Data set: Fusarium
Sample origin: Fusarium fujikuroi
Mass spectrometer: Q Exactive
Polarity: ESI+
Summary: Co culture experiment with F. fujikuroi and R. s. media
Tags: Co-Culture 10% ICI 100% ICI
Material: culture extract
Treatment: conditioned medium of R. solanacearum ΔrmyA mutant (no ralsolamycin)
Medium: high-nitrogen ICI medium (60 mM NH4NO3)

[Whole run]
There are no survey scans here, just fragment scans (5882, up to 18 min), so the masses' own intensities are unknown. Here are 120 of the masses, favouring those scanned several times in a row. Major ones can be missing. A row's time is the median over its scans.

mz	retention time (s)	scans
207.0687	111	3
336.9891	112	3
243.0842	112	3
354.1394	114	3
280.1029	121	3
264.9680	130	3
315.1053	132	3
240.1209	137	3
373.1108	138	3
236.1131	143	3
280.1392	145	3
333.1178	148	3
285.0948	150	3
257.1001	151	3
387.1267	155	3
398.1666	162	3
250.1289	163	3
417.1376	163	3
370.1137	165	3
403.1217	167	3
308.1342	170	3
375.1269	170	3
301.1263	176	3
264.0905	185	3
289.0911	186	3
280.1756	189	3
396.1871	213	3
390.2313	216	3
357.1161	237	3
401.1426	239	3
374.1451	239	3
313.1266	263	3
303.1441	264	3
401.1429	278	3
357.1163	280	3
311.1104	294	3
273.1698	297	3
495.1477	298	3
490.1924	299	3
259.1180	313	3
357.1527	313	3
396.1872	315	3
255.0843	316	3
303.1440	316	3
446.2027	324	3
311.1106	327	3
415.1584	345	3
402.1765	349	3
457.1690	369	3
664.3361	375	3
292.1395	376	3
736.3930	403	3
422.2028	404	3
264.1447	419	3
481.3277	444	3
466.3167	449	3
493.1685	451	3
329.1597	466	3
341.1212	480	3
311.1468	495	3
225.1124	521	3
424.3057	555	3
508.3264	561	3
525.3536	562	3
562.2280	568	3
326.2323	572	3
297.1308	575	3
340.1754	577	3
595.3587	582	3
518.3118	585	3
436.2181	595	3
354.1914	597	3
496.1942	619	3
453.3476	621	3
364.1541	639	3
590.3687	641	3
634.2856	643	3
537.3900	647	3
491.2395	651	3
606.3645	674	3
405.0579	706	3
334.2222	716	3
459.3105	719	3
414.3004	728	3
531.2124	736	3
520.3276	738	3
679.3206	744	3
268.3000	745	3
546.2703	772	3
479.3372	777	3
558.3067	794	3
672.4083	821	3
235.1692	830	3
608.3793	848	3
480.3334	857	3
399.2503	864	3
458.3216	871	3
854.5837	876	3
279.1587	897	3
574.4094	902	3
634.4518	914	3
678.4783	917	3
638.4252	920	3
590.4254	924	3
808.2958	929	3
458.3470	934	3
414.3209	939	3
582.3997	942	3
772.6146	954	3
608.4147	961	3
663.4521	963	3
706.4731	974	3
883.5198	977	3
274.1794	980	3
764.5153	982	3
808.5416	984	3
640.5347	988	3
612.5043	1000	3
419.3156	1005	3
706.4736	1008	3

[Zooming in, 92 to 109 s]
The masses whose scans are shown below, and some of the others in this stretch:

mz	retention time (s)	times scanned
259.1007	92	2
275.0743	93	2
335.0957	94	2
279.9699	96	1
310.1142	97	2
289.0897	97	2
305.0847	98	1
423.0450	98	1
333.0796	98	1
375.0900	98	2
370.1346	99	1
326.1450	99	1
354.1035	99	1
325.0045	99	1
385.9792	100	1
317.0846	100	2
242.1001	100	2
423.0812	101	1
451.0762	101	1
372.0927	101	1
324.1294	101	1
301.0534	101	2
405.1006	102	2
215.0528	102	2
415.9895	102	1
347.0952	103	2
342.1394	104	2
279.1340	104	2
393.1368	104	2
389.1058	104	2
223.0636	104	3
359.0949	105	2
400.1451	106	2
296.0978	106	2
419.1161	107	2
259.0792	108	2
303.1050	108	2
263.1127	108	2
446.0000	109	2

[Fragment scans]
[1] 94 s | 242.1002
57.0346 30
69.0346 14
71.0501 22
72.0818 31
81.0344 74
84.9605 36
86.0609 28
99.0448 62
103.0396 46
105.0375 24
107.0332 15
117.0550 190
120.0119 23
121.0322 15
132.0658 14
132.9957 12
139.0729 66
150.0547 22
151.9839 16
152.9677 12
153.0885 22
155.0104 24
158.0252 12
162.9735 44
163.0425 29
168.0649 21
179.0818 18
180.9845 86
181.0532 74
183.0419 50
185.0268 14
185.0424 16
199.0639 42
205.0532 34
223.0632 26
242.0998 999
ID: Likely formula C9H17NO5 ([M+Na]+, ion C9H17NNaO5+). Another ion of the same compound would help confirm this.
Peaks: 57.0346 = C3H5O+; 69.0346 = C4H5O+; 71.0501 = C4H7O+; 72.0818 = C4H10N+; 81.0344 = C5H5O+; 86.0609 = C4H8NO+; 99.0448 = C5H7O2+; 103.0396 = C4H7O3+; 117.0550 = C5H9O3+; 132.0658 = C5H10NO3+; 139.0729 = C6H12NaO2+; 150.0547 = C8H8NO2+; 153.0885 = C7H14NaO2+ (C2H3NO3 lost); 185.0424 = C6H10NaO5+ (C3H7N lost); 242.0998 = C9H17NNaO5+ (precursor)

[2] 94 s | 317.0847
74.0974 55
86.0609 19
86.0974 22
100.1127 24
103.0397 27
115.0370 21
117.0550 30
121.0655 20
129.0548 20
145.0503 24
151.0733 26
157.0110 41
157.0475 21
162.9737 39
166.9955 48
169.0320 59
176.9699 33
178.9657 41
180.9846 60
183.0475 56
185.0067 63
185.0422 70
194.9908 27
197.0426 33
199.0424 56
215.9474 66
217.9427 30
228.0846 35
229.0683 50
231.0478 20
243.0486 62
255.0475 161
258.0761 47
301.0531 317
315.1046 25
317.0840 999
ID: Ion formula probably C11H18NaO9+. Another ion of the same compound would help confirm this.
Peaks: 103.0397 = C4H7O3+; 115.0370 = C3H8NaO3+; 117.0550 = C5H9O3+; 121.0655 = C8H9O+; 129.0548 = C6H9O3+; 145.0503 = C6H9O4+; 151.0733 = C7H12NaO2+; 157.0110 = C4H6NaO5+; 157.0475 = C5H10NaO4+; 166.9955 = C5H4NaO5+; 185.0067 = C5H6NaO6+; 185.0422 = C6H10NaO5+; 197.0426 = C7H10NaO5+; 229.0683 = C8H14NaO6+ (C3H4O3 lost); 231.0478 = C7H12NaO7+ (C4H6O2 lost); 243.0486 = C8H12NaO7+ (C3H6O2 lost); 255.0475 = C9H12NaO7+ (C2H6O2 lost); 258.0761 = C11H14O7+•; 301.0531 = C10H14NaO9+ (CH4 lost); 317.0840 = C11H18NaO9+ (precursor)

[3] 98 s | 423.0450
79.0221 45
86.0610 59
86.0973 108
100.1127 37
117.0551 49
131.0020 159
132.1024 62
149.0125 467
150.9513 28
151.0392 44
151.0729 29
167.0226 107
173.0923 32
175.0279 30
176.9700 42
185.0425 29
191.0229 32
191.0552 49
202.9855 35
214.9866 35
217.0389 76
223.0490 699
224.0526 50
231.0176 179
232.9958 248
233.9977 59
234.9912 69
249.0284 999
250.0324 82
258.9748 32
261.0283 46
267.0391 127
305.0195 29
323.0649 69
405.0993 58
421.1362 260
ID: Candidate ion formulas, none certain: C12H15N4O11S+, score 0.15. Fragments with one fitting formula: 86.0973 C5H12N+, 86.0610 C4H8NO+.

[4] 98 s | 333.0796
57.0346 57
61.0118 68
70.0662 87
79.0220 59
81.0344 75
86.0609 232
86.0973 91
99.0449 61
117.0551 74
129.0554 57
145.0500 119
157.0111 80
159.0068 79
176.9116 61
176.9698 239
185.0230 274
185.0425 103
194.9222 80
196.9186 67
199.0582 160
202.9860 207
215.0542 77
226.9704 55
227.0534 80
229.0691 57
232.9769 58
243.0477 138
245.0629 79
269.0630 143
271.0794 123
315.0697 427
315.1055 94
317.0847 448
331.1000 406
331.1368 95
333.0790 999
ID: Mass differences fit H2O to 315.0697. Fragments with one fitting formula: 117.0551 C5H9O3+, 99.0449 C5H7O2+, 86.0973 C5H12N+, 86.0609 C4H8NO+, 81.0344 C5H5O+, 70.0662 C4H8N+, 57.0346 C3H5O+.

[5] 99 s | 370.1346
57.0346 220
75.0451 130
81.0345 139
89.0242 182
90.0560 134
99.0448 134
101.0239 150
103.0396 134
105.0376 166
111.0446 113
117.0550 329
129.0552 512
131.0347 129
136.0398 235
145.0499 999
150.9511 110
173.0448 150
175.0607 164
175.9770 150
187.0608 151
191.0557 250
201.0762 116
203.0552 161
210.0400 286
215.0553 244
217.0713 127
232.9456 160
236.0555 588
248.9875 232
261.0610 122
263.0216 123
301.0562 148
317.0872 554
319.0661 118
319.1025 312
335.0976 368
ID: Composition C13H24NO11+; not identified further.
Peaks: 57.0346 = C3H5O+; 75.0451 = C3H7O2+; 81.0345 = C5H5O+; 89.0242 = C3H5O3+; 99.0448 = C5H7O2+; 101.0239 = C4H5O3+; 103.0396 = C4H7O3+; 111.0446 = C6H7O2+; 117.0550 = C5H9O3+; 129.0552 = C6H9O3+; 131.0347 = C5H7O4+; 145.0499 = C6H9O4+; 173.0448 = C7H9O5+; 175.0607 = C7H11O5+; 187.0608 = C8H11O5+; 191.0557 = C7H11O6+; 201.0762 = C9H13O5+; 203.0552 = C8H11O6+; 217.0713 = C9H13O6+; 236.0555 = C11H10NO5+; 261.0610 = C10H13O8+; 317.0872 = C13H17O9+ (2 H2O + NH3 lost); 335.0976 = C13H19O10+ (H2O + NH3 lost)

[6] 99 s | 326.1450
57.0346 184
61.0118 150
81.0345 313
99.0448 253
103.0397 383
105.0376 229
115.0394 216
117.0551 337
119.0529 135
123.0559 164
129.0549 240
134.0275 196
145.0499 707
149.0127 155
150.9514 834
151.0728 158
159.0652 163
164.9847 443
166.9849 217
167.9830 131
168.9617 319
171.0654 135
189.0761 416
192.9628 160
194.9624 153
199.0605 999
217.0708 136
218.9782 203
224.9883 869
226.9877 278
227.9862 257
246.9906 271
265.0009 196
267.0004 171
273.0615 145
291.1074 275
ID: Ion formula probably C12H24NO9+. Some main peaks are unassigned, so the spectrum may be mixed.

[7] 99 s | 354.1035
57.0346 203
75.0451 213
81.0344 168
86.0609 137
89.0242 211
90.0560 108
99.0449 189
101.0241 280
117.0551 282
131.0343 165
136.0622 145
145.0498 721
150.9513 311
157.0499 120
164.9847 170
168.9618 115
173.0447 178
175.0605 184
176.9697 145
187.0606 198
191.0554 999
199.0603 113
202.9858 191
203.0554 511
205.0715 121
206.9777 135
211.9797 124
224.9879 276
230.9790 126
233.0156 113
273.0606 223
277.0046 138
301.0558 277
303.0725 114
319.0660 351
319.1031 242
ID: Likely formula C12H16O11 ([M+NH4]+, ion C12H20NO11+).
Peaks: 57.0346 = C3H5O+; 75.0451 = C3H7O2+; 81.0344 = C5H5O+; 89.0242 = C3H5O3+; 99.0449 = C5H7O2+; 101.0241 = C4H5O3+; 117.0551 = C5H9O3+; 131.0343 = C5H7O4+; 145.0498 = C6H9O4+; 157.0499 = C7H9O4+; 173.0447 = C7H9O5+; 175.0605 = C7H11O5+; 187.0606 = C8H11O5+; 191.0554 = C7H11O6+; 199.0603 = C9H11O5+; 203.0554 = C8H11O6+; 205.0715 = C8H13O6+; 206.9777 = C5H3O9+; 273.0606 = C11H13O8+; 301.0558 = C12H13O9+ (2 H2O + NH3 lost); 319.0660 = C12H15O10+ (H2O + NH3 lost)

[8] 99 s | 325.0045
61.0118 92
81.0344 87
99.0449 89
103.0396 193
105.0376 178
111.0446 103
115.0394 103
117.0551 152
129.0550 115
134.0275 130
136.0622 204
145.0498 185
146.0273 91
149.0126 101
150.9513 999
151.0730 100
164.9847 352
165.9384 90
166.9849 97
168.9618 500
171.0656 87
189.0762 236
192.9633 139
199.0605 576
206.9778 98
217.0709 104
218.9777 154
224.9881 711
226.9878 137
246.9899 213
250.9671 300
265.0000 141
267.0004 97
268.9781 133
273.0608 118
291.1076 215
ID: Mass differences fit C5H8O4 to 192.9633. Fragments with one fitting formula: 117.0551 C5H9O3+, 115.0394 C5H7O3+, 103.0396 C4H7O3+, 99.0449 C5H7O2+, 81.0344 C5H5O+.

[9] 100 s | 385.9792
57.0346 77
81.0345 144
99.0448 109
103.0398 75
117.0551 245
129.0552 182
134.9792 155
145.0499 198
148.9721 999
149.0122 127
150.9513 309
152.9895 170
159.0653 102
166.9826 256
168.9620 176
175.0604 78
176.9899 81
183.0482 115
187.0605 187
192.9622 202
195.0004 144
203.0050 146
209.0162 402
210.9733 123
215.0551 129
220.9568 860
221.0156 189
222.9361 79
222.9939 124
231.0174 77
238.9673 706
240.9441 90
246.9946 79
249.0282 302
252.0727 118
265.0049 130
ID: Fragments with one fitting formula: 117.0551 C5H9O3+, 103.0398 C4H7O3+, 99.0448 C5H7O2+, 81.0345 C5H5O+, 57.0346 C3H5O+.

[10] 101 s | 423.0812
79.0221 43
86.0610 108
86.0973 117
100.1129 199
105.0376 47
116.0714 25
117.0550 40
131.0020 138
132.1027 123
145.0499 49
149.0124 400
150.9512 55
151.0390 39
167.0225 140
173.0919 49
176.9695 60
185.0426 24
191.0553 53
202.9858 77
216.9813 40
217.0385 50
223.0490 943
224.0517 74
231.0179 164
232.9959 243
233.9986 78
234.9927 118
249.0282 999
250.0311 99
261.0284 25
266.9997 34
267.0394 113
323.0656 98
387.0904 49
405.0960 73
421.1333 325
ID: Fragments with one fitting formula: 100.1129 C6H14N+, 86.0973 C5H12N+, 86.0610 C4H8NO+.

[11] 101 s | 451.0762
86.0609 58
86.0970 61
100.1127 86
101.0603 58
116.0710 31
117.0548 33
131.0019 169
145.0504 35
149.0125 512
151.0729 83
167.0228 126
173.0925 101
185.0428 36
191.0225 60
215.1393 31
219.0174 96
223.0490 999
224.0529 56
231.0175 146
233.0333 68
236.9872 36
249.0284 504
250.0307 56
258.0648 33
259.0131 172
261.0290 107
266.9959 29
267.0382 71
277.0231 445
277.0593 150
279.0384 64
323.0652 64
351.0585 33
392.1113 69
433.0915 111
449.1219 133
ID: Candidate ion formulas, none certain: C16H16N6O8P+, score 0.10. Fragments with one fitting formula: 173.0925 C7H13N2O3+, 100.1127 C6H14N+, 86.0970 C5H12N+, 86.0609 C4H8NO+.

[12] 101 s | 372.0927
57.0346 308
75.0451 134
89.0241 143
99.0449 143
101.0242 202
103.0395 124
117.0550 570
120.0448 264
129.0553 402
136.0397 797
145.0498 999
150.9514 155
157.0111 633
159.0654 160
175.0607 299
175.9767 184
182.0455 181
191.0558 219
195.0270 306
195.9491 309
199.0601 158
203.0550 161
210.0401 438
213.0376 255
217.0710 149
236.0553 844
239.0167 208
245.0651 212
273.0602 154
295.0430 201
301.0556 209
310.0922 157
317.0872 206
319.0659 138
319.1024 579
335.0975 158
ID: Ion formula probably C15H18NO10+.
Peaks: 57.0346 = C3H5O+; 75.0451 = C3H7O2+; 89.0241 = C3H5O3+; 99.0449 = C5H7O2+; 101.0242 = C4H5O3+; 103.0395 = C4H7O3+; 117.0550 = C5H9O3+; 120.0448 = C7H6NO+; 129.0553 = C6H9O3+; 136.0397 = C7H6NO2+; 145.0498 = C6H9O4+; 159.0654 = C7H11O4+; 175.0607 = C7H11O5+; 182.0455 = C8H8NO4+; 191.0558 = C7H11O6+; 199.0601 = C9H11O5+; 203.0550 = C8H11O6+; 210.0401 = C9H8NO5+; 217.0710 = C9H13O6+; 236.0553 = C11H10NO5+; 245.0651 = C10H13O7+; 273.0602 = C11H13O8+ (C4H5NO2 lost); 301.0556 = C12H13O9+ (C3H5NO lost); 310.0922 = C14H16NO7+ (CH2O3 lost); 317.0872 = C13H17O9+ (C2HNO lost); 319.0659 = C12H15O10+ (C3H3N lost)

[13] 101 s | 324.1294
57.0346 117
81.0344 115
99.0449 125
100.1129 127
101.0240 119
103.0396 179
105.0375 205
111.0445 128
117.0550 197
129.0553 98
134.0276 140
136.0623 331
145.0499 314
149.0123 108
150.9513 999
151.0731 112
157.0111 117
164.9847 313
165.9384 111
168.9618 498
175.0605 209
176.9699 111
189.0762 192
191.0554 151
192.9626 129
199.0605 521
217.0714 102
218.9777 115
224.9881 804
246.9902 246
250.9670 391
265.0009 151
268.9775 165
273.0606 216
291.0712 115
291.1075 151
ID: Ion formula probably C12H22NO9+. Another ion of the same compound would help confirm this. Some main peaks are unassigned, so the spectrum may be mixed.

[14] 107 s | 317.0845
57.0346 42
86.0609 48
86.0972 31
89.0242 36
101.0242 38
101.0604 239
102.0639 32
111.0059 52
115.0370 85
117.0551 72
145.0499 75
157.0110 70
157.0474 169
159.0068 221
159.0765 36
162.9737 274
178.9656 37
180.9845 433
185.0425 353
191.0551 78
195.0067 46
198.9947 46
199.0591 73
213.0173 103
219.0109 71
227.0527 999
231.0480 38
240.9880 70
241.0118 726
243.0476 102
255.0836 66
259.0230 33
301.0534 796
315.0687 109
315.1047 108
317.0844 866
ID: Mass differences fit C5H8O4 to 185.0425. Fragments with one fitting formula: 117.0551 C5H9O3+, 101.0604 C5H9O2+.

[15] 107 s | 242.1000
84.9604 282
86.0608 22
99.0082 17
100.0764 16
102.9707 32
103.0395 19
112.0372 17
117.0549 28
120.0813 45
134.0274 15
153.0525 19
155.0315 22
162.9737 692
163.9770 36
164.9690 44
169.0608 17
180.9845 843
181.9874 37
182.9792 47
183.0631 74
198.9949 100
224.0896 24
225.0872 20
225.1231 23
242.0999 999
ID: Composition C9H17NNaO5+; not identified further. Another ion of the same compound would help confirm this. Some main peaks are unassigned, so the spectrum may be mixed.

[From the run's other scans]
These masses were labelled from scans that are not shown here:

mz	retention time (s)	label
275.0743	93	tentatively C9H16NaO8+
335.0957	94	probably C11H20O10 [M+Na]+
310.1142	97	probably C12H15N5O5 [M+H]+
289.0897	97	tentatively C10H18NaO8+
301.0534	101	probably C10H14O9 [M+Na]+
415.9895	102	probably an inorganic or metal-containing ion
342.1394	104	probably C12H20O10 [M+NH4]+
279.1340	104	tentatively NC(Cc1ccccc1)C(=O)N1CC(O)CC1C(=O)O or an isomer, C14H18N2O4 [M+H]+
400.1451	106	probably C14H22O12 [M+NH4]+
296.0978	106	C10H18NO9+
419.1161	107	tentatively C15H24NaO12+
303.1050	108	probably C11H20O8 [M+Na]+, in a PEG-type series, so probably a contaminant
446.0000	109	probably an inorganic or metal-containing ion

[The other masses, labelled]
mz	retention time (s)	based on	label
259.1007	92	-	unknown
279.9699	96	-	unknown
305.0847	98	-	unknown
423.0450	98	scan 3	unknown
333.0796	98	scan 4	unknown
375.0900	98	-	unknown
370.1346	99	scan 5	C13H24NO11+
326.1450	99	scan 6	tentatively C12H24NO9+ (the spectrum may be mixed)
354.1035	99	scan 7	probably C12H16O11 [M+NH4]+
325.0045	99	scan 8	unknown
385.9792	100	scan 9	unknown
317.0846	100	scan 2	tentatively C11H18NaO9+
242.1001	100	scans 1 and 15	probably C9H17NO5 [M+Na]+
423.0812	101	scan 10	unknown
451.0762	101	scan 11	unknown
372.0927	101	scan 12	tentatively C15H18NO10+
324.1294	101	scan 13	tentatively C12H22NO9+ (the spectrum may be mixed)
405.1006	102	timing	probably [M+Na]+ of the molecule that gives 400.1451 (C14H22O12)
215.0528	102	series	likely a PEG-type polymer or detergent, in a series 44.026 Da apart in neutral mass
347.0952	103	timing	probably [M+Na]+ of the molecule that gives 342.1394 (C12H20O10)
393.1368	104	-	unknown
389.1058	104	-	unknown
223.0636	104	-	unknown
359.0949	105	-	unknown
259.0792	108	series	likely a PEG-type polymer or detergent, in a series 44.026 Da apart in neutral mass
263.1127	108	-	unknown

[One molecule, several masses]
- At 104 s, 2 masses probably come from one molecule, C12H20O10: 342.1394 [M+NH4]+ and 347.0952 [M+Na]+.
- At 106 s, 2 masses probably come from one molecule, C14H22O12: 400.1451 [M+NH4]+ and 405.1006 [M+Na]+.